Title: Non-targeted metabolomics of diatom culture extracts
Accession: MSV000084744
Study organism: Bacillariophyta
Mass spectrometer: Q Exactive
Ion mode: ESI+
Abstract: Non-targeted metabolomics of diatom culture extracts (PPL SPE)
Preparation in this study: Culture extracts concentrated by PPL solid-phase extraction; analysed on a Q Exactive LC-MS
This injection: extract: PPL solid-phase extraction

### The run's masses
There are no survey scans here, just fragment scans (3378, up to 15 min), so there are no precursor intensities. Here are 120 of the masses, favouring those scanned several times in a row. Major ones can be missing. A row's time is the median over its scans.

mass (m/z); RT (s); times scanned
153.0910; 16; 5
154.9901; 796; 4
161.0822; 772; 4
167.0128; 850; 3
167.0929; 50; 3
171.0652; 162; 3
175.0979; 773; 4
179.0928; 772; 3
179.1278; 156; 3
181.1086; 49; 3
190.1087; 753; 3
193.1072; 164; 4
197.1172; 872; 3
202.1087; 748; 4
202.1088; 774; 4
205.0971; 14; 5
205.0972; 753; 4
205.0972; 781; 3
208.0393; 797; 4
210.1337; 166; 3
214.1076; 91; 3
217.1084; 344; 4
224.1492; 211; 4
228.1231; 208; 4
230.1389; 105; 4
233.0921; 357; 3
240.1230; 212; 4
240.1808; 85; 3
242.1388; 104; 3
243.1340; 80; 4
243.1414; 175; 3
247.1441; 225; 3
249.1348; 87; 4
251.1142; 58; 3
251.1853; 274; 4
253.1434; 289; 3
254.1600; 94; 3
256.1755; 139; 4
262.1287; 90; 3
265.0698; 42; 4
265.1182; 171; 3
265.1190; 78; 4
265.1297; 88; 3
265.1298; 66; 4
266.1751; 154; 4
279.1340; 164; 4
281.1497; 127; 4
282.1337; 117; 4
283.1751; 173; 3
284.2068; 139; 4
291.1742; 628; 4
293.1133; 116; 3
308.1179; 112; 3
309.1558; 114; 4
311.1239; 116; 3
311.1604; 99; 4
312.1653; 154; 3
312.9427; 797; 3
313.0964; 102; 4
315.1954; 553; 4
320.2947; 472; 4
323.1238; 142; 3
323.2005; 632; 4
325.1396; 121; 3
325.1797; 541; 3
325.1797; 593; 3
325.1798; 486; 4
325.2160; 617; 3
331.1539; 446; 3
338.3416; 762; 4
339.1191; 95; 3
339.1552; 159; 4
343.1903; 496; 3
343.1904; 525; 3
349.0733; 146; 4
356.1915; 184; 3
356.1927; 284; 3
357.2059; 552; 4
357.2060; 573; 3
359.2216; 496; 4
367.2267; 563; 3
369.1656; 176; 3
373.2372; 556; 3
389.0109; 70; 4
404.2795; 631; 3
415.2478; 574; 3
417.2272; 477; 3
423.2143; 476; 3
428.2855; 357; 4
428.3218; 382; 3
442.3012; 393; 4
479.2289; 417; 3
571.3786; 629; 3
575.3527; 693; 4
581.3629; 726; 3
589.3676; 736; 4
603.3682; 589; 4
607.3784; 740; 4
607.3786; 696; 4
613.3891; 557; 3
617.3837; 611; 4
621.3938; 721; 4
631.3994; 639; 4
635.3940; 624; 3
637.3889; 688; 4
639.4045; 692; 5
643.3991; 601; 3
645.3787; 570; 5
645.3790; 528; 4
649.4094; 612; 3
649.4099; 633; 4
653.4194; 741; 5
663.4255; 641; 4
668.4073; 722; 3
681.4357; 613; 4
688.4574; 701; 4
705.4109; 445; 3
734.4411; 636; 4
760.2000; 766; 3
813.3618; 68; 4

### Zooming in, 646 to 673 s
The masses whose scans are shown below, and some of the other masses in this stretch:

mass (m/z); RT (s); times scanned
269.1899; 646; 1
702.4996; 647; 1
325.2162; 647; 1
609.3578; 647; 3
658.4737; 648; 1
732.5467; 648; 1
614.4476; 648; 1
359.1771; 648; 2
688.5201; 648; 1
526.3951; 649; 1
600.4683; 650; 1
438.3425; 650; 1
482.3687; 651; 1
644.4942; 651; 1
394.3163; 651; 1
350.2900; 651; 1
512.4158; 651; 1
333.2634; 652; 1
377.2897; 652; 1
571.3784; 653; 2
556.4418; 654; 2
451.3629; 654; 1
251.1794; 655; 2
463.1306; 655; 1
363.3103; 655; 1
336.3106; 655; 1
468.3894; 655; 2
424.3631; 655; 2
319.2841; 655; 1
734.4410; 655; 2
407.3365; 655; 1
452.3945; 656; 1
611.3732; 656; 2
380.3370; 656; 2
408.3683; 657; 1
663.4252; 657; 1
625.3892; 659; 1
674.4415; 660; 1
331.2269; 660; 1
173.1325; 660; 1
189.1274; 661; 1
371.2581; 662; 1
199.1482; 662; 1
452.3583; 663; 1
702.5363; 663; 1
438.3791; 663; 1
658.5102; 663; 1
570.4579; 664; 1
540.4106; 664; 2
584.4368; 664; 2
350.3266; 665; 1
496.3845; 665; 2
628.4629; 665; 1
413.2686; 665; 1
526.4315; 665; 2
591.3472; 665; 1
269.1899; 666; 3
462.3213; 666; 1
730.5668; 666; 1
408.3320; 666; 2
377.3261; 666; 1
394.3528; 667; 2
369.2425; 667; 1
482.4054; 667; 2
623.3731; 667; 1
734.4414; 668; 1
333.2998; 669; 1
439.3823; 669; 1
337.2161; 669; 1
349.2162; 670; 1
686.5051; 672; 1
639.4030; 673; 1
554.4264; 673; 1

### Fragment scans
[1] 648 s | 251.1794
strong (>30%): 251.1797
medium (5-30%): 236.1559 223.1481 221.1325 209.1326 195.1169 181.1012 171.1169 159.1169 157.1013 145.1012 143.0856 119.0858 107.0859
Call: Composition C19H23+; not identified further. Confidence 0.99.
Peak formulas, by exact mass:
m/z 251.1797 C19H23+ precursor
m/z 236.1559 C18H20+•
m/z 223.1481 C17H19+ loss of C2H4
m/z 221.1325 C17H17+ loss of C2H6
m/z 209.1326 C16H17+ loss of C3H6
m/z 195.1169 C15H15+ loss of C4H8
m/z 181.1012 C14H13+ loss of C5H10
m/z 171.1169 C13H15+ loss of C6H8
m/z 159.1169 C12H15+ loss of C7H8
m/z 157.1013 C12H13+ loss of C7H10
m/z 143.0856 C11H11+
m/z 119.0858 C9H11+
m/z 107.0859 C8H11+

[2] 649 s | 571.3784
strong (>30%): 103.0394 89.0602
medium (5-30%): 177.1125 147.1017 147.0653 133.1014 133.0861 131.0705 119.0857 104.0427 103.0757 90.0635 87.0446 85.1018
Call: Composition C38H51O4+; not identified further. Confidence 0.95. Likely class: Prenol lipids. This scan alone may not settle the call.
Peak formulas, by exact mass:
m/z 147.1017 C7H15O3+
m/z 147.0653 C6H11O4+
m/z 131.0705 C6H11O3+
m/z 119.0857 C9H11+
m/z 103.0757 C5H11O2+
m/z 103.0394 C4H7O3+
m/z 87.0446 C4H7O2+
m/z 85.1018 C6H13+

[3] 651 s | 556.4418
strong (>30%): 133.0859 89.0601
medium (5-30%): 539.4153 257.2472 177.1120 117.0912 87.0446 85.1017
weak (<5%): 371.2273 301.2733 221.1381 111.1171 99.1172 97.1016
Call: [M+NH4]+ of C28H58O9; a weak lead is Octaethylene glycol monododecyl ether, CCCCCCCCCCCCOCCOCCOCCOCCOCCOCCOCCOCCO or something close to it. Confidence 0.58. Likely class: Organooxygen compounds.
Peak formulas, by exact mass:
m/z 539.4153 C28H59O9+ loss of NH3
m/z 371.2273 C16H35O9+
m/z 301.2733 C18H37O3+
m/z 257.2472 C16H33O2+
m/z 177.1120 C8H17O4+
m/z 117.0912 C6H13O2+
m/z 97.1016 C7H13+
m/z 89.0601 C4H9O2+
m/z 87.0446 C4H7O2+
m/z 85.1017 C6H13+

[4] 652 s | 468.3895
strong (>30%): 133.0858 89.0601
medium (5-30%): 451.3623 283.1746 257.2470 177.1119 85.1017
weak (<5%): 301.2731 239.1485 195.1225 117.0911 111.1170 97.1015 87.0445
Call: Likely formula C24H50O7 ([M+NH4]+, ion C24H54NO7+). Confidence 0.82. Likely class: Organooxygen compounds.
Structure candidates for C24H50O7 [M+NH4]+, most likely first:
0.38 Hexaethylene glycol monododecyl ether, CCCCCCCCCCCCOCCOCCOCCOCCOCCOCCO
0.05 CCCCCCCCCCC(C)OCCOCCOCCOCCOCCOCCO (in silico)
0.57 other
Peak formulas, by exact mass:
m/z 451.3623 C24H51O7+ loss of NH3
m/z 283.1746 C12H27O7+
m/z 257.2470 C16H33O2+
m/z 97.1015 C7H13+
m/z 85.1017 C6H13+

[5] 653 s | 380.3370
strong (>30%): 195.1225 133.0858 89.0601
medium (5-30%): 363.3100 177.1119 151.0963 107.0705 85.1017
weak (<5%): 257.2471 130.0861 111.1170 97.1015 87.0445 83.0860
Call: Likely 3,6,9,12-Tetraoxatetracosan-1-ol, CCCCCCCCCCCCOCCOCCOCCOCCO or a close isomer (C20H42O5, [M+NH4]+). Confidence 0.83. Likely class: Organooxygen compounds.
Peak formulas, by exact mass:
m/z 363.3100 C20H43O5+ loss of NH3
m/z 195.1225 C8H19O5+
m/z 151.0963 C6H15O4+
m/z 107.0705 C4H11O3+
m/z 85.1017 C6H13+

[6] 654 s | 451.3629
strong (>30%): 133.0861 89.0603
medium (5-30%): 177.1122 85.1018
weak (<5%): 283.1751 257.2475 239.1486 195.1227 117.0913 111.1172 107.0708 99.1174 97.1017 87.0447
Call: Appears at about the same time as scan 4, and the two masses fit one molecule, C24H50O7, as [M+NH4]+ there and [M+H]+ here. The ion is then C24H51O7+.
Peak formulas, by exact mass:
m/z 283.1751 C12H27O7+
m/z 85.1018 C6H13+

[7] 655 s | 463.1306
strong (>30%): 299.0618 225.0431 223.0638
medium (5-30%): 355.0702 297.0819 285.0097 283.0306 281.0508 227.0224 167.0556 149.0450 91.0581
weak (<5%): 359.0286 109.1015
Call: Reads as siloxane background ion. Confidence 0.97.

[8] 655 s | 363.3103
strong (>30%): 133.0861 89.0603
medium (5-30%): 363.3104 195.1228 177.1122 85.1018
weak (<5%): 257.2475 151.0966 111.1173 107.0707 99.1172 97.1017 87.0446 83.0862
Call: Comes out with scan 5, and together they fit one molecule, C20H42O5, as [M+NH4]+ there and [M+H]+ here. That would make the ion C20H43O5+.
Peak formulas, by exact mass:
m/z 363.3104 C20H43O5+ precursor
m/z 195.1228 C8H19O5+
m/z 151.0966 C6H15O4+
m/z 107.0707 C4H11O3+
m/z 85.1018 C6H13+

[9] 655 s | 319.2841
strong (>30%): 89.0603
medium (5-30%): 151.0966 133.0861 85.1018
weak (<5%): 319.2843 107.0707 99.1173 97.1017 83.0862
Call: Neutral formula C18H38O4 ([M+H]+); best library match Triethylene Glycol Monododecyl Ether, SMILES CCCCCCCCCCCCOCCOCCOCCO. The spectrum does not place double bonds or branches.
Peak formulas, by exact mass:
m/z 319.2843 C18H39O4+ precursor
m/z 151.0966 C6H15O4+
m/z 107.0707 C4H11O3+
m/z 99.1173 C7H15+
m/z 97.1017 C7H13+
m/z 85.1018 C6H13+

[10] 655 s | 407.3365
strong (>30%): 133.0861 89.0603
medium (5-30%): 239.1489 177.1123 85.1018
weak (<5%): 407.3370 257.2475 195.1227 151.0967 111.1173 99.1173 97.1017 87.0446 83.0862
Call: Level 2: Laureth-5 | C22H46O6 | [M+H]+ | CCCCCCCCCCCCOCCOCCOCCOCCOCCO Chain, branch and double-bond positions are not determined. Class: Organic oxygen compounds > Organooxygen compounds.
Peak formulas, by exact mass:
m/z 407.3370 C22H47O6+ precursor
m/z 239.1489 C10H23O6+
m/z 195.1227 C8H19O5+
m/z 151.0967 C6H15O4+
m/z 111.1173 C8H15+
m/z 99.1173 C7H15+
m/z 97.1017 C7H13+
m/z 85.1018 C6H13+

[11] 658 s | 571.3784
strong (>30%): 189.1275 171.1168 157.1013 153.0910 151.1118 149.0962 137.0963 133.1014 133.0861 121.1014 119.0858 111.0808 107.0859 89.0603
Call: Composition C38H51O4+; not identified further. Confidence 0.97. Likely class: Prenol lipids.
Peak formulas, by exact mass:
m/z 189.1275 C13H17O+
m/z 171.1168 C13H15+
m/z 157.1013 C12H13+
m/z 153.0910 C9H13O2+
m/z 151.1118 C10H15O+
m/z 137.0963 C9H13O+
m/z 119.0858 C9H11+
m/z 111.0808 C7H11O+
m/z 107.0859 C8H11+

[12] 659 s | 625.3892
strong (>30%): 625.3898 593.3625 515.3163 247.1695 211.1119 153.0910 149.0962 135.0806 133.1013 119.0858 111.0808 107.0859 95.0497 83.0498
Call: Losses from the precursor: CH4O to 593.3625. Tentative formulas, best first: C41H53O5+, score 0.63. Top candidate: [M+H]+ of C41H52O5. If C41H53O5+: fragment formulas: 593.3625 C40H49O4+, 515.3163 C34H43O4+, 247.1695 C16H23O2+, 211.1119 C15H15O+, 153.0910 C9H13O2+, 119.0858 C9H11+, 111.0808 C7H11O+, 107.0859 C8H11+, 95.0497 C6H7O+, 83.0498 C5H7O+. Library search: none.

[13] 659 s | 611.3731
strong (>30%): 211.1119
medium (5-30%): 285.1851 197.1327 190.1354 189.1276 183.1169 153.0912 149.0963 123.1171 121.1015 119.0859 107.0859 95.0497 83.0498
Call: Tentative formulas, best first: C40H51O5+, score 0.62. Top candidate: [M+H]+ of C40H50O5. If C40H51O5+: assigned product ions: 285.1851 C19H25O2+, 211.1119 C15H15O+, 197.1327 C15H17+, 189.1276 C13H17O+, 183.1169 C14H15+, 153.0912 C9H13O2+, 123.1171 C9H15+, 119.0859 C9H11+, 107.0859 C8H11+, 95.0497 C6H7O+, 83.0498 C5H7O+. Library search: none.

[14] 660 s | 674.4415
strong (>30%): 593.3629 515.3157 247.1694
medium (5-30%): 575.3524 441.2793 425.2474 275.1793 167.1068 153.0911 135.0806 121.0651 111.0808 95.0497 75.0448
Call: Tentative formulas, best first: C42H60NO6+, score 0.55. If C42H60NO6+: assigned product ions: 593.3629 C40H49O4+, 575.3524 C40H47O3+, 515.3157 C34H43O4+, 441.2793 C31H37O2+, 425.2474 C30H33O2+, 275.1793 C21H23+, 247.1694 C16H23O2+, 167.1068 C10H15O2+, 153.0911 C9H13O2+, 121.0651 C8H9O+, 111.0808 C7H11O+, 95.0497 C6H7O+, 75.0448 C3H7O2+. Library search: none.

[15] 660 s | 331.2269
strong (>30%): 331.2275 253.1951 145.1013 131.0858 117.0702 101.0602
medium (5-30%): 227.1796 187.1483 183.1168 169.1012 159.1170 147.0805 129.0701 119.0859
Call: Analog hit: [12-hydroxy-6-(hydroxymethyl)-10-methyl-2-(4-methylpent-3-enyl)dodeca-2,6,10-trienyl] acetate | CC(=O)OCC(=CCCC(=CCCC(C)=CCO)CO)CCC=C(C)C | [M+H-H2O]+ | delta -16.0313 | -CH4. Ion formula C21H31O3+. The link is tentative.
Peak formulas, by exact mass:
m/z 331.2275 C21H31O3+ precursor
m/z 253.1951 C19H25+ loss of C2H6O3
m/z 227.1796 C17H23+
m/z 187.1483 C14H19+
m/z 183.1168 C14H15+
m/z 169.1012 C13H13+
m/z 159.1170 C12H15+
m/z 131.0858 C10H11+
m/z 129.0701 C10H9+
m/z 119.0859 C9H11+
m/z 117.0702 C9H9+

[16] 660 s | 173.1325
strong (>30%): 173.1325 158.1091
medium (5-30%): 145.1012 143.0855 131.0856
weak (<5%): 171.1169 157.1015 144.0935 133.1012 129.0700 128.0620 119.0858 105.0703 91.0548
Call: Composition C13H17+; not identified further. May be an in-source fragment. Confidence 1.00.
Peak formulas, by exact mass:
m/z 173.1325 C13H17+ precursor
m/z 158.1091 C12H14+•
m/z 143.0855 C11H11+ loss of C2H6
m/z 131.0856 C10H11+ loss of C3H6
m/z 119.0858 C9H11+ loss of C4H6

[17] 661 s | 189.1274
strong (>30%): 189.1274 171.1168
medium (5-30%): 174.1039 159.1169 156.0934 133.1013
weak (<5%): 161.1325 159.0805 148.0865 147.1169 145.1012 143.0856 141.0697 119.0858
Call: Composition C13H17O+; not identified further. Confidence 1.00.
Peak formulas, by exact mass:
m/z 189.1274 C13H17O+ precursor
m/z 174.1039 C12H14O+•
m/z 171.1168 C13H15+ loss of H2O
m/z 161.1325 C12H17+ loss of CO
m/z 159.1169 C12H15+ loss of CH2O
m/z 156.0934 C12H12+•

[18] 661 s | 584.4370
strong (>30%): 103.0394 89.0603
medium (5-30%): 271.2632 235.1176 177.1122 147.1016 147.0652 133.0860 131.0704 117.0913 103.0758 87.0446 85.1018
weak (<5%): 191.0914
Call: Likely formula C29H58O10 ([M+NH4]+, ion C29H62NO10+). Confidence 0.96. Likely class: Carboxylic acids and derivatives.
Structure candidates for C29H58O10 [M+NH4]+, most likely first:
0.50 CCCCCCCCCCCCCOCCOCCOCCOCCOCCOCCOCCOCC(=O)O
0.50 other
Peak formulas, by exact mass:
m/z 271.2632 C17H35O2+
m/z 235.1176 C10H19O6+
m/z 191.0914 C8H15O5+
m/z 177.1122 C8H17O4+
m/z 147.1016 C7H15O3+
m/z 147.0652 C6H11O4+
m/z 131.0704 C6H11O3+
m/z 117.0913 C6H13O2+
m/z 103.0758 C5H11O2+
m/z 103.0394 C4H7O3+
m/z 89.0603 C4H9O2+
m/z 87.0446 C4H7O2+
m/z 85.1018 C6H13+

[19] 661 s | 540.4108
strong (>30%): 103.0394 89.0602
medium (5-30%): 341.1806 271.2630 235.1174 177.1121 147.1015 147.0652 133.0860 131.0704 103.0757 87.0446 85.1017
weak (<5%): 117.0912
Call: Likely formula C27H54O9 ([M+NH4]+, ion C27H58NO9+). Confidence 0.93. Likely class: Carboxylic acids and derivatives.
Structure candidates for C27H54O9 [M+NH4]+, most likely first:
0.13 CCCCCCCCCCCCCOCCOCCOCCOCCOCCOCCOCC(=O)O
0.87 other
Peak formulas, by exact mass:
m/z 341.1806 C14H29O9+
m/z 271.2630 C17H35O2+
m/z 235.1174 C10H19O6+
m/z 177.1121 C8H17O4+
m/z 147.1015 C7H15O3+
m/z 147.0652 C6H11O4+
m/z 131.0704 C6H11O3+
m/z 117.0912 C6H13O2+
m/z 103.0757 C5H11O2+
m/z 103.0394 C4H7O3+
m/z 89.0602 C4H9O2+
m/z 87.0446 C4H7O2+
m/z 85.1017 C6H13+

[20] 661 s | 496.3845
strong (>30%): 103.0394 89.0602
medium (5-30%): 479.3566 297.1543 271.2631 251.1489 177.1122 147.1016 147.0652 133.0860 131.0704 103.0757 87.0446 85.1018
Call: Likely formula C25H50O8 ([M+NH4]+, ion C25H54NO8+). Confidence 0.99. Likely class: Carboxylic acids and derivatives.
Structure candidates for C25H50O8 [M+NH4]+, most likely first:
0.28 CCCCCCCCCCCCCOCCOCCOCCOCCOCCOCC(=O)O
0.72 other
Peak formulas, by exact mass:
m/z 297.1543 C12H25O8+
m/z 271.2631 C17H35O2+
m/z 251.1489 C11H23O6+
m/z 177.1122 C8H17O4+
m/z 147.1016 C7H15O3+
m/z 147.0652 C6H11O4+
m/z 131.0704 C6H11O3+
m/z 103.0757 C5H11O2+
m/z 103.0394 C4H7O3+
m/z 89.0602 C4H9O2+
m/z 87.0446 C4H7O2+
m/z 85.1018 C6H13+

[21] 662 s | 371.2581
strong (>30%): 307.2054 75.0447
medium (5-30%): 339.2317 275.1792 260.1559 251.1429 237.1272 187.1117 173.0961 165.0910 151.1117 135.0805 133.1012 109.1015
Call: Best ion formula, uncertain: C24H35O3+. Confidence 0.89.
Peak formulas, by exact mass:
m/z 339.2317 C23H31O2+ loss of CH4O
m/z 307.2054 C22H27O+
m/z 275.1792 C21H23+
m/z 187.1117 C13H15O+
m/z 173.0961 C12H13O+
m/z 165.0910 C10H13O2+
m/z 151.1117 C10H15O+
m/z 109.1015 C8H13+
m/z 75.0447 C3H7O2+

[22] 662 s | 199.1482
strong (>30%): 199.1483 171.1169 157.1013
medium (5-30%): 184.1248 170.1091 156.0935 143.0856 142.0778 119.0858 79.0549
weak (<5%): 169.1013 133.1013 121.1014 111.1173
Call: Composition C15H19+; not identified further. Confidence 1.00.
Peak formulas, by exact mass:
m/z 199.1483 C15H19+ precursor
m/z 184.1248 C14H16+•
m/z 171.1169 C13H15+ loss of C2H4
m/z 170.1091 C13H14+•
m/z 169.1013 C13H13+ loss of C2H6
m/z 157.1013 C12H13+ loss of C3H6
m/z 156.0935 C12H12+•
m/z 143.0856 C11H11+ loss of C4H8
m/z 119.0858 C9H11+ loss of C6H8
m/z 79.0549 C6H7+

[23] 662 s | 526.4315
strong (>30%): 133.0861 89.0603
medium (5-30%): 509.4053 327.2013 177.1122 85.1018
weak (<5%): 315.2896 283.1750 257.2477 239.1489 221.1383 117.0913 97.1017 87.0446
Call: Likely formula C27H56O8 ([M+NH4]+, ion C27H60NO8+). Confidence 0.97. Likely class: Organooxygen compounds.
Structure candidates for C27H56O8 [M+NH4]+, most likely first:
0.19 CCCCCCCCCCCCCOCCOCCOCCOCCOCCOCCOCCO
0.10 CCCCCCCCCCCC(C)OCCOCCOCCOCCOCCOCCOCCO (in silico)
0.71 other
Peak formulas, by exact mass:
m/z 509.4053 C27H57O8+ loss of NH3
m/z 327.2013 C14H31O8+
m/z 87.0446 C4H7O2+
m/z 85.1018 C6H13+

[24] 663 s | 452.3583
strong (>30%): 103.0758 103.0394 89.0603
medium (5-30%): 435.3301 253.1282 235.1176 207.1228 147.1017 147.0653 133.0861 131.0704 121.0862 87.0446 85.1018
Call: Likely formula C23H46O7 ([M+NH4]+, ion C23H50NO7+). Confidence 0.92. Likely class: Carboxylic acids and derivatives.
Peak formulas, by exact mass:
m/z 253.1282 C10H21O7+
m/z 235.1176 C10H19O6+
m/z 207.1228 C9H19O5+
m/z 147.1017 C7H15O3+
m/z 147.0653 C6H11O4+
m/z 131.0704 C6H11O3+
m/z 103.0758 C5H11O2+
m/z 103.0394 C4H7O3+
m/z 89.0603 C4H9O2+
m/z 87.0446 C4H7O2+
m/z 85.1018 C6H13+

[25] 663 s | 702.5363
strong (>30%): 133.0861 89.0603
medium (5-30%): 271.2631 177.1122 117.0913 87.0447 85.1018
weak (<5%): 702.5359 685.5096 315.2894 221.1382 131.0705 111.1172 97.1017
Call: Likely formula C35H72O12 ([M+NH4]+, ion C35H76NO12+). Confidence 0.80. Likely class: Organooxygen compounds.
Structure candidates for C35H72O12 [M+NH4]+, most likely first:
0.47 CCCCCCCCCCCCCOCCOCCOCCOCCOCCOCCOCCOCCOCCOCCOCCO
0.04 CC(C)CCCCCCCCCCOCCOCCOCCOCCOCCOCCOCCOCCOCCOCCOCCO
0.49 other
Peak formulas, by exact mass:
m/z 702.5359 C35H76NO12+ precursor
m/z 271.2631 C17H35O2+
m/z 177.1122 C8H17O4+
m/z 117.0913 C6H13O2+
m/z 97.1017 C7H13+
m/z 89.0603 C4H9O2+
m/z 87.0447 C4H7O2+
m/z 85.1018 C6H13+

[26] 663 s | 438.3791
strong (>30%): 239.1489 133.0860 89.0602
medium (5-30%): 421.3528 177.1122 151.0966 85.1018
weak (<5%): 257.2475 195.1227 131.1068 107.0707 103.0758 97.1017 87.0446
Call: Likely formula C23H48O6 ([M+NH4]+, ion C23H52NO6+). Confidence 0.98. Likely class: Organooxygen compounds.
Peak formulas, by exact mass:
m/z 421.3528 C23H49O6+ loss of NH3
m/z 239.1489 C10H23O6+
m/z 195.1227 C8H19O5+
m/z 151.0966 C6H15O4+
m/z 85.1018 C6H13+

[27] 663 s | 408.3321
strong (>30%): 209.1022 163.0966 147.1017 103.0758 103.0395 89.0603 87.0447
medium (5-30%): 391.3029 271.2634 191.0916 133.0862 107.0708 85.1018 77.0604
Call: [M+NH4]+ of C21H42O6; a weak lead is 2-[2-[2-(2-tridecoxyethoxy)ethoxy]ethoxy]acetic acid, CCCCCCCCCCCCCOCCOCCOCCOCC(=O)O or something close to it. Confidence 0.52.
Peak formulas, by exact mass:
m/z 271.2634 C17H35O2+
m/z 209.1022 C8H17O6+
m/z 191.0916 C8H15O5+
m/z 163.0966 C7H15O4+
m/z 147.1017 C7H15O3+
m/z 107.0708 C4H11O3+
m/z 103.0758 C5H11O2+
m/z 103.0395 C4H7O3+
m/z 87.0447 C4H7O2+
m/z 85.1018 C6H13+
m/z 77.0604 C3H9O2+

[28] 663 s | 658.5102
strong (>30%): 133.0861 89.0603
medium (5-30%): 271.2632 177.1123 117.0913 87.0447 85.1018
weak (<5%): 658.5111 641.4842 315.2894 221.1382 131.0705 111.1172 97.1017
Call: [M+NH4]+ of C33H68O11; a weak lead is C13-Alcohol-10-ethoxylate, CCCCCCCCCCCCCOCCOCCOCCOCCOCCOCCOCCOCCOCCOCCO or something close to it. Confidence 0.52. Likely class: Organooxygen compounds.
Structure candidates for C33H68O11 [M+NH4]+, most likely first:
0.41 C13-Alcohol-10-ethoxylate, CCCCCCCCCCCCCOCCOCCOCCOCCOCCOCCOCCOCCOCCOCCO
0.05 CC(C)CCCCCCCCCCOCCOCCOCCOCCOCCOCCOCCOCCOCCOCCO
0.54 other
Peak formulas, by exact mass:
m/z 658.5111 C33H72NO11+ precursor
m/z 641.4842 C33H69O11+ loss of NH3
m/z 271.2632 C17H35O2+
m/z 177.1123 C8H17O4+
m/z 117.0913 C6H13O2+
m/z 97.1017 C7H13+
m/z 89.0603 C4H9O2+
m/z 87.0447 C4H7O2+
m/z 85.1018 C6H13+

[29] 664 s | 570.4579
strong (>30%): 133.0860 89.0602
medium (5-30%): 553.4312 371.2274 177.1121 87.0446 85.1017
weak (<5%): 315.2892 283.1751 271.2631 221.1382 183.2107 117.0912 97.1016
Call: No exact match. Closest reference: Polidocanol, CCCCCCCCCCCCOCCOCCOCCOCCOCCOCCOCCOCCOCCO ([M+NH4]+ 600.4681), shifted by -30.0106 (-CH2O). That gives C29H60O9 ([M+NH4]+). The formula is firmer than the structure.
Peak formulas, by exact mass:
m/z 553.4312 C29H61O9+ loss of NH3
m/z 371.2274 C16H35O9+
m/z 283.1751 C12H27O7+
m/z 271.2631 C17H35O2+
m/z 221.1382 C10H21O5+
m/z 183.2107 C13H27+
m/z 177.1121 C8H17O4+
m/z 117.0912 C6H13O2+
m/z 97.1016 C7H13+
m/z 89.0602 C4H9O2+
m/z 87.0446 C4H7O2+
m/z 85.1017 C6H13+

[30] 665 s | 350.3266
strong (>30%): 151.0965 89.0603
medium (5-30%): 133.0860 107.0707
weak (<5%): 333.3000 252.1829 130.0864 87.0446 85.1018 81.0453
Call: [M+NH4]+ of C19H40O4; a weak lead is 2-[2-(2-tridecoxyethoxy)ethoxy]ethanol, CCCCCCCCCCCCCOCCOCCOCCO or something close to it. Confidence 0.50. Likely class: Organooxygen compounds.
Peak formulas, by exact mass:
m/z 151.0965 C6H15O4+
m/z 107.0707 C4H11O3+
m/z 85.1018 C6H13+

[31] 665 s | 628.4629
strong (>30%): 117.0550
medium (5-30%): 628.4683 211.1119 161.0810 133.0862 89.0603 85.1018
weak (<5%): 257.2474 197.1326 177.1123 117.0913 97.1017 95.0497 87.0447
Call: [M+NH4]+ of C31H62O11; a weak lead is CCCCCCCCCCCCOCCOCCOCCOCCOCCOCCOCCOCCOCC(=O)OC or something close to it. Confidence 0.55. Likely class: Carboxylic acids and derivatives.
Peak formulas, by exact mass:
m/z 628.4683 C31H66NO11+ precursor
m/z 211.1119 C15H15O+
m/z 197.1326 C15H17+
m/z 161.0810 C7H13O4+
m/z 117.0913 C6H13O2+
m/z 117.0550 C5H9O3+
m/z 89.0603 C4H9O2+
m/z 85.1018 C6H13+

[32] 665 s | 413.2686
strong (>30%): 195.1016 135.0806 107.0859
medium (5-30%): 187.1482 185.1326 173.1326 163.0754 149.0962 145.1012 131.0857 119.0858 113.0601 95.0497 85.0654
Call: Composition C26H37O4+; not identified further. Confidence 0.94.
Peak formulas, by exact mass:
m/z 195.1016 C11H15O3+
m/z 187.1482 C14H19+
m/z 185.1326 C14H17+
m/z 173.1326 C13H17+
m/z 163.0754 C10H11O2+
m/z 131.0857 C10H11+
m/z 119.0858 C9H11+
m/z 113.0601 C6H9O2+
m/z 107.0859 C8H11+
m/z 95.0497 C6H7O+
m/z 85.0654 C5H9O+

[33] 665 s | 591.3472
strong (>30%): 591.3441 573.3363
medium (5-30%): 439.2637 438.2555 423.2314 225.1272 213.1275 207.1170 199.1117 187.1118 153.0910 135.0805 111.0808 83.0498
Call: Losses from the precursor: H2O to 573.3363. Low-mass fragments fit 111.0808 C7H11O+. No confident formula. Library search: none.

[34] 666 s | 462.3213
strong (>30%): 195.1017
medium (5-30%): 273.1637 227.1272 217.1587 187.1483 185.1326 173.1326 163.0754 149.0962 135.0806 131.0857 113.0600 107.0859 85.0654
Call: Likely formula C27H40O5 ([M+NH4]+, ion C27H44NO5+). Confidence 0.86.
Peak formulas, by exact mass:
m/z 227.1272 C12H19O4+
m/z 217.1587 C15H21O+
m/z 195.1017 C11H15O3+
m/z 187.1483 C14H19+
m/z 185.1326 C14H17+
m/z 173.1326 C13H17+
m/z 163.0754 C10H11O2+
m/z 131.0857 C10H11+
m/z 113.0600 C6H9O2+
m/z 107.0859 C8H11+
m/z 85.0654 C5H9O+

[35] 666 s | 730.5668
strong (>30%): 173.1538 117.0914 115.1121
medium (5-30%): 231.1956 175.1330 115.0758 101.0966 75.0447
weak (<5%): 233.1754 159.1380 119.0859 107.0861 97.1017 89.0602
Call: Likely formula C37H76O12 ([M+NH4]+, ion C37H80NO12+). Confidence 0.90. Likely class: Organooxygen compounds.
Structure candidates for C37H76O12 [M+NH4]+, most likely first:
0.38 CCCCOCC(C)OCC(C)OCC(C)OCC(C)OCC(C)OCC(C)OCC(C)OCC(C)OCC(C)OCC(C)OCC(C)O
0.13 CCCCOC(C)COC(C)COC(C)COC(C)COC(C)COC(C)COC(C)COC(C)COC(C)COC(C)COC(C)CO
0.03 CCCCOCCCOCCCOCCCOCCCOCCCOCCCOCCCOCCCOCCCOCCCOCCCO
0.46 other
Peak formulas, by exact mass:
m/z 231.1956 C13H27O3+
m/z 175.1330 C9H19O3+
m/z 173.1538 C10H21O2+
m/z 117.0914 C6H13O2+
m/z 115.1121 C7H15O+
m/z 115.0758 C6H11O2+
m/z 101.0966 C6H13O+
m/z 75.0447 C3H7O2+

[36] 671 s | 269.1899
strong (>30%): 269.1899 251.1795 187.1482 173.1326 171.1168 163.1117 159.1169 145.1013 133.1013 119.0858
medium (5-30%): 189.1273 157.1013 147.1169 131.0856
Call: Composition C19H25O+; not identified further. Confidence 1.00.
Peak formulas, by exact mass:
m/z 269.1899 C19H25O+ precursor
m/z 251.1795 C19H23+ loss of H2O
m/z 189.1273 C13H17O+ loss of C6H8
m/z 187.1482 C14H19+ loss of C5H6O
m/z 173.1326 C13H17+ loss of C6H8O
m/z 171.1168 C13H15+ loss of C6H10O
m/z 163.1117 C11H15O+
m/z 159.1169 C12H15+
m/z 157.1013 C12H13+
m/z 147.1169 C11H15+
m/z 131.0856 C10H11+
m/z 119.0858 C9H11+

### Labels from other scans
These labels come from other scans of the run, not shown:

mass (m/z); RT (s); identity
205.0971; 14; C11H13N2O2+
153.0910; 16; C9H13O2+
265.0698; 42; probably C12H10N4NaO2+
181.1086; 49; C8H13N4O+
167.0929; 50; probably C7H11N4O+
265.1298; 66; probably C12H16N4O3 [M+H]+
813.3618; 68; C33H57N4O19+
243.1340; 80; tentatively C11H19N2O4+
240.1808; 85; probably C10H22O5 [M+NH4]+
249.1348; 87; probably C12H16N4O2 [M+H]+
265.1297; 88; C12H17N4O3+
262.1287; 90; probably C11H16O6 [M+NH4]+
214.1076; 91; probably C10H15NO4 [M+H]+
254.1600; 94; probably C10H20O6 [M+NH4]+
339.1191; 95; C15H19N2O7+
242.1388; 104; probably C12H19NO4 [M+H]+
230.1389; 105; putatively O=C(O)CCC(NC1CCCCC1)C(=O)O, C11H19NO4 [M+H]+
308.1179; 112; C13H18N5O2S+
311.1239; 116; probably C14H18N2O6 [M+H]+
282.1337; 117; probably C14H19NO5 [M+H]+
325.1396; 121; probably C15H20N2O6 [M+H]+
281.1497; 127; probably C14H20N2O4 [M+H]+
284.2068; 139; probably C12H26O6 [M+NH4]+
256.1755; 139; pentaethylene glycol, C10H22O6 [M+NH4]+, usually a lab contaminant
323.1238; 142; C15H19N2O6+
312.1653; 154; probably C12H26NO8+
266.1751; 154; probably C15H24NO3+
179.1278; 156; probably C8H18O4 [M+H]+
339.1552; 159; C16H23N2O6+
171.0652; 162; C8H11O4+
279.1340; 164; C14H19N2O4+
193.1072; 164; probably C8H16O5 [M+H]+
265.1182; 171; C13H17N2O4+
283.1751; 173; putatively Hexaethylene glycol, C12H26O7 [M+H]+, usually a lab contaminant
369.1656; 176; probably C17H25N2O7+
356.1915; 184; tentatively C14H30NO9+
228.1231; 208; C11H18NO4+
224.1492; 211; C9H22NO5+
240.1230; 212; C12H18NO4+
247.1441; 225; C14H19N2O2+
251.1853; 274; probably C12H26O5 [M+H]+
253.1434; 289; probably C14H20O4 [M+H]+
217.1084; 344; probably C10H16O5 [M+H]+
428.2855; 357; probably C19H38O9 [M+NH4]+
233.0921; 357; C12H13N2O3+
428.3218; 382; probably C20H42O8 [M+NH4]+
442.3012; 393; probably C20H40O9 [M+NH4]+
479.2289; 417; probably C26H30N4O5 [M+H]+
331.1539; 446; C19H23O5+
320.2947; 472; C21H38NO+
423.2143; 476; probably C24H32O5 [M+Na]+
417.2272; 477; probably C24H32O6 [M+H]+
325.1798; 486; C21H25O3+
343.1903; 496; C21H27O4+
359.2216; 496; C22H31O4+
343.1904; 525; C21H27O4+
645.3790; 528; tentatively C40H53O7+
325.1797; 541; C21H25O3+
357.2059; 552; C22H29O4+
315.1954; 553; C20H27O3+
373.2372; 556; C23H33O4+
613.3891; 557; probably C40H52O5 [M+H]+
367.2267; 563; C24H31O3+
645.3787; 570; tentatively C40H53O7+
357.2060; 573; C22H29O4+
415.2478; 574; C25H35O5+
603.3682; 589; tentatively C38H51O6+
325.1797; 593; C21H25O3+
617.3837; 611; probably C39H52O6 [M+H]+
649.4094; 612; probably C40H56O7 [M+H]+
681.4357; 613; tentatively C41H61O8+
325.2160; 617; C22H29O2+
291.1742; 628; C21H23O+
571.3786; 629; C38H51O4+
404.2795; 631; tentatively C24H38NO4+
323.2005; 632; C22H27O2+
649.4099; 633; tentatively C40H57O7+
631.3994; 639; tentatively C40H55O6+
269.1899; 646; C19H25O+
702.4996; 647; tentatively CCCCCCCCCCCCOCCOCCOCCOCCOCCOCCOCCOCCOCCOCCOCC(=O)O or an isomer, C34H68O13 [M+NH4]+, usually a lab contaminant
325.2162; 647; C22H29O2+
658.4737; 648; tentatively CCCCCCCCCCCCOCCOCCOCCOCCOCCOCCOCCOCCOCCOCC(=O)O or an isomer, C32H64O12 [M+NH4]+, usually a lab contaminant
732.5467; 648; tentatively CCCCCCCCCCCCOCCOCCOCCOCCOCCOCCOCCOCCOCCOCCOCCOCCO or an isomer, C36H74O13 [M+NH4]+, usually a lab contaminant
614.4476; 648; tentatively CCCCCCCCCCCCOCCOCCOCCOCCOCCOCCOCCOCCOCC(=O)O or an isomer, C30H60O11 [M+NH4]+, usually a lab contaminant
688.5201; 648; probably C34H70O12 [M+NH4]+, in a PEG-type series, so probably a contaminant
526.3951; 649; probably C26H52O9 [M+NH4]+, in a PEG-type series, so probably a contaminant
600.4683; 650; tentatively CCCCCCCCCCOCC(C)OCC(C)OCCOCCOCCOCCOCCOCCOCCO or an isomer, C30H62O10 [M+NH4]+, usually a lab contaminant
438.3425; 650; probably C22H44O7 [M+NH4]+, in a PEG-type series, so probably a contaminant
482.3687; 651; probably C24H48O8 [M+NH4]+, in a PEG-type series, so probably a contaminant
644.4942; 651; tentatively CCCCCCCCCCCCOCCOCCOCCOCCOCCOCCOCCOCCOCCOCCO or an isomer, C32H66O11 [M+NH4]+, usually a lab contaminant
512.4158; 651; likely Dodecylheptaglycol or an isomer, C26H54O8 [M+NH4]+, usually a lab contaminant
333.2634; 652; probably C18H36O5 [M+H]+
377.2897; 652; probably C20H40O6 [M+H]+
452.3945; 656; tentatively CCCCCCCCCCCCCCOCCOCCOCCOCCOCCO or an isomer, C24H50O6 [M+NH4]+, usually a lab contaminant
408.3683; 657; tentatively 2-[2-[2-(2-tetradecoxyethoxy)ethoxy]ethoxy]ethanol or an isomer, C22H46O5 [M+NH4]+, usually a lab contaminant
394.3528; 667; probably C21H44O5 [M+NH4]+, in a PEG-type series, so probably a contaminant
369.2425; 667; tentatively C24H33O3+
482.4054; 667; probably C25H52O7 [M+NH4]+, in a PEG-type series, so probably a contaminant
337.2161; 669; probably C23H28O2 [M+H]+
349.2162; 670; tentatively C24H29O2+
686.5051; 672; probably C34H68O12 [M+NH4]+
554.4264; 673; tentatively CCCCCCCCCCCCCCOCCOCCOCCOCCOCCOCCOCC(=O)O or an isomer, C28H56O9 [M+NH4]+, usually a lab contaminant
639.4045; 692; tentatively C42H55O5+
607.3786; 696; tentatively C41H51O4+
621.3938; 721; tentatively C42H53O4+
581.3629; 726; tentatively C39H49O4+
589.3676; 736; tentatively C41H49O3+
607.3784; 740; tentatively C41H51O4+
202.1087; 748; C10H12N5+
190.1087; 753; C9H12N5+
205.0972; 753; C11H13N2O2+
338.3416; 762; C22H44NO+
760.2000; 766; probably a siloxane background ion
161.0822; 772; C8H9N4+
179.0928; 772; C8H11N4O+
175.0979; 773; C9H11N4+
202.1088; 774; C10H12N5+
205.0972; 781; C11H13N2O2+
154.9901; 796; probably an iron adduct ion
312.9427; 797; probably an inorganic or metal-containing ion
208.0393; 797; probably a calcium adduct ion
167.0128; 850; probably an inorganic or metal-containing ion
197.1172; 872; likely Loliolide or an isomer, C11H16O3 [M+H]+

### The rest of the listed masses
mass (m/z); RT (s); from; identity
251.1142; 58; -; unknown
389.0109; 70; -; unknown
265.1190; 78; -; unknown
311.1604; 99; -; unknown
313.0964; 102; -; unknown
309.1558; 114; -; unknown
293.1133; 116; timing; probably [M+H-H2O]+ of the molecule that gives 311.1239 (C14H18N2O6)
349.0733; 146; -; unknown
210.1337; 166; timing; probably [M+NH4]+ of the molecule that gives 193.1072 (C8H16O5)
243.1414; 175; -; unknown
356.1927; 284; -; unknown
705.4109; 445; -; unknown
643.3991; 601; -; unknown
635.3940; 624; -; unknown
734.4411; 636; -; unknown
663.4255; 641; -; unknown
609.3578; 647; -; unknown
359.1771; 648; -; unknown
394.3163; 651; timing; probably [M+NH4]+ of the molecule that gives 377.2897 (C20H40O6)
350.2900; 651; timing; probably [M+NH4]+ of the molecule that gives 333.2634 (C18H36O5)
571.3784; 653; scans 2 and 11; probably C38H51O4+
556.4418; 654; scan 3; tentatively Octaethylene glycol monododecyl ether or an isomer, C28H58O9 [M+NH4]+, usually a lab contaminant
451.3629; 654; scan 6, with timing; probably [M+H]+ of the molecule that gives 468.3894 (C24H50O7), in a PEG-type series, so probably a contaminant
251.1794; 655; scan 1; C19H23+
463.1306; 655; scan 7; probably a siloxane background ion
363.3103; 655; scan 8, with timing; probably [M+H]+ of the molecule that gives 380.3370 (likely 3,6,9,12-Tetraoxatetracosan-1-ol or an isomer), usually a lab contaminant
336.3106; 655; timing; probably [M+NH4]+ of the molecule that gives 319.2841 (putatively Triethylene Glycol Monododecyl Ether or an isomer), usually a lab contaminant
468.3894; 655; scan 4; probably C24H50O7 [M+NH4]+, in a PEG-type series, so probably a contaminant
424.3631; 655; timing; probably [M+NH4]+ of the molecule that gives 407.3365 (putatively Laureth-5 or an isomer), usually a lab contaminant
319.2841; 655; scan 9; putatively Triethylene Glycol Monododecyl Ether or an isomer, C18H38O4 [M+H]+, usually a lab contaminant
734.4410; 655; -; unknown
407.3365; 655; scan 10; putatively Laureth-5 or an isomer, C22H46O6 [M+H]+, usually a lab contaminant
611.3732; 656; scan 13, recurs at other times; unknown (perhaps background, or a peak's tail)
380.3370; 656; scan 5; likely 3,6,9,12-Tetraoxatetracosan-1-ol or an isomer, C20H42O5 [M+NH4]+, usually a lab contaminant
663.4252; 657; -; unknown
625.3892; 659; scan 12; unknown
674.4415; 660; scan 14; unknown
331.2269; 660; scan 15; C21H31O3+
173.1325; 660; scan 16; C13H17+
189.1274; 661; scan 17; C13H17O+
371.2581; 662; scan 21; tentatively C24H35O3+
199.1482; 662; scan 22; C15H19+
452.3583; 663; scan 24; probably C23H46O7 [M+NH4]+, in a PEG-type series, so probably a contaminant
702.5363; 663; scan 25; probably C35H72O12 [M+NH4]+
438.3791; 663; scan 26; probably C23H48O6 [M+NH4]+, in a PEG-type series, so probably a contaminant
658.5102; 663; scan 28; tentatively C13-Alcohol-10-ethoxylate or an isomer, C33H68O11 [M+NH4]+, usually a lab contaminant
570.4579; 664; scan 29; probably C29H60O9 [M+NH4]+, in a PEG-type series, so probably a contaminant
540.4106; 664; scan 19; probably C27H54O9 [M+NH4]+, in a PEG-type series, so probably a contaminant
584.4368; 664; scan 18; probably C29H58O10 [M+NH4]+, in a PEG-type series, so probably a contaminant
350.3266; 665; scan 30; tentatively 2-[2-(2-tridecoxyethoxy)ethoxy]ethanol or an isomer, C19H40O4 [M+NH4]+, usually a lab contaminant
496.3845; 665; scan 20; probably C25H50O8 [M+NH4]+, in a PEG-type series, so probably a contaminant
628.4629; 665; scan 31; tentatively CCCCCCCCCCCCOCCOCCOCCOCCOCCOCCOCCOCCOCC(=O)OC or an isomer, C31H62O11 [M+NH4]+, usually a lab contaminant
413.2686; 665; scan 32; C26H37O4+
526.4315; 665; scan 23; probably C27H56O8 [M+NH4]+, in a PEG-type series, so probably a contaminant
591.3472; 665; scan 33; unknown
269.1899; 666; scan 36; C19H25O+
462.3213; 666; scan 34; probably C27H40O5 [M+NH4]+
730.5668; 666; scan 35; probably C37H76O12 [M+NH4]+, in a PEG-type series, so probably a contaminant
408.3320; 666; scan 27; tentatively 2-[2-[2-(2-tridecoxyethoxy)ethoxy]ethoxy]acetic acid or an isomer, C21H42O6 [M+NH4]+, usually a lab contaminant
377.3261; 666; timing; probably [M+H]+ of the molecule that gives 394.3528 (C21H44O5), in a PEG-type series, so probably a contaminant
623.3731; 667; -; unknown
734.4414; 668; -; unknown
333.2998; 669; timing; probably [M+H]+ of the molecule that gives 350.3266 (tentatively 2-[2-(2-tridecoxyethoxy)ethoxy]ethanol or an isomer), usually a lab contaminant
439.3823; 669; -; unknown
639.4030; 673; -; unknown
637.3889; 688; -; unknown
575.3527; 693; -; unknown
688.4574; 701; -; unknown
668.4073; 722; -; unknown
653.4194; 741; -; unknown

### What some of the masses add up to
- At 116 s, 2 masses probably come from one molecule, C14H18N2O6: 311.1239 [M+H]+ and 293.1133 [M+H-H2O]+.
- At 164 s, 2 masses probably come from one molecule, C8H16O5: 193.1072 [M+H]+ and 210.1337 [M+NH4]+.
- At 652 s, 2 masses probably come from one molecule, C18H36O5: 333.2634 [M+H]+ and 350.2900 [M+NH4]+.
- At 652 s, 2 masses probably come from one molecule, C20H40O6: 377.2897 [M+H]+ and 394.3163 [M+NH4]+.
- At 655 s, 2 masses probably come from one molecule, C24H50O7, in a PEG-type series, so probably a contaminant: 468.3894 [M+NH4]+ and 451.3629 [M+H]+.
- At 655 s, 2 masses probably come from one molecule, putatively Triethylene Glycol Monododecyl Ether or an isomer (C18H38O4), usually a lab contaminant: 319.2841 [M+H]+ and 336.3106 [M+NH4]+.
- At 655 s, 2 masses probably come from one molecule, putatively Laureth-5 or an isomer (C22H46O6), usually a lab contaminant: 407.3365 [M+H]+ and 424.3631 [M+NH4]+.
- At 656 s, 2 masses probably come from one molecule, likely 3,6,9,12-Tetraoxatetracosan-1-ol or an isomer (C20H42O5), usually a lab contaminant: 380.3370 [M+NH4]+ and 363.3103 [M+H]+.
- At 665 s, 2 masses probably come from one molecule, tentatively 2-[2-(2-tridecoxyethoxy)ethoxy]ethanol or an isomer (C19H40O4), usually a lab contaminant: 350.3266 [M+NH4]+ and 333.2998 [M+H]+.
- At 667 s, 2 masses probably come from one molecule, C21H44O5, in a PEG-type series, so probably a contaminant: 394.3528 [M+NH4]+ and 377.3261 [M+H]+.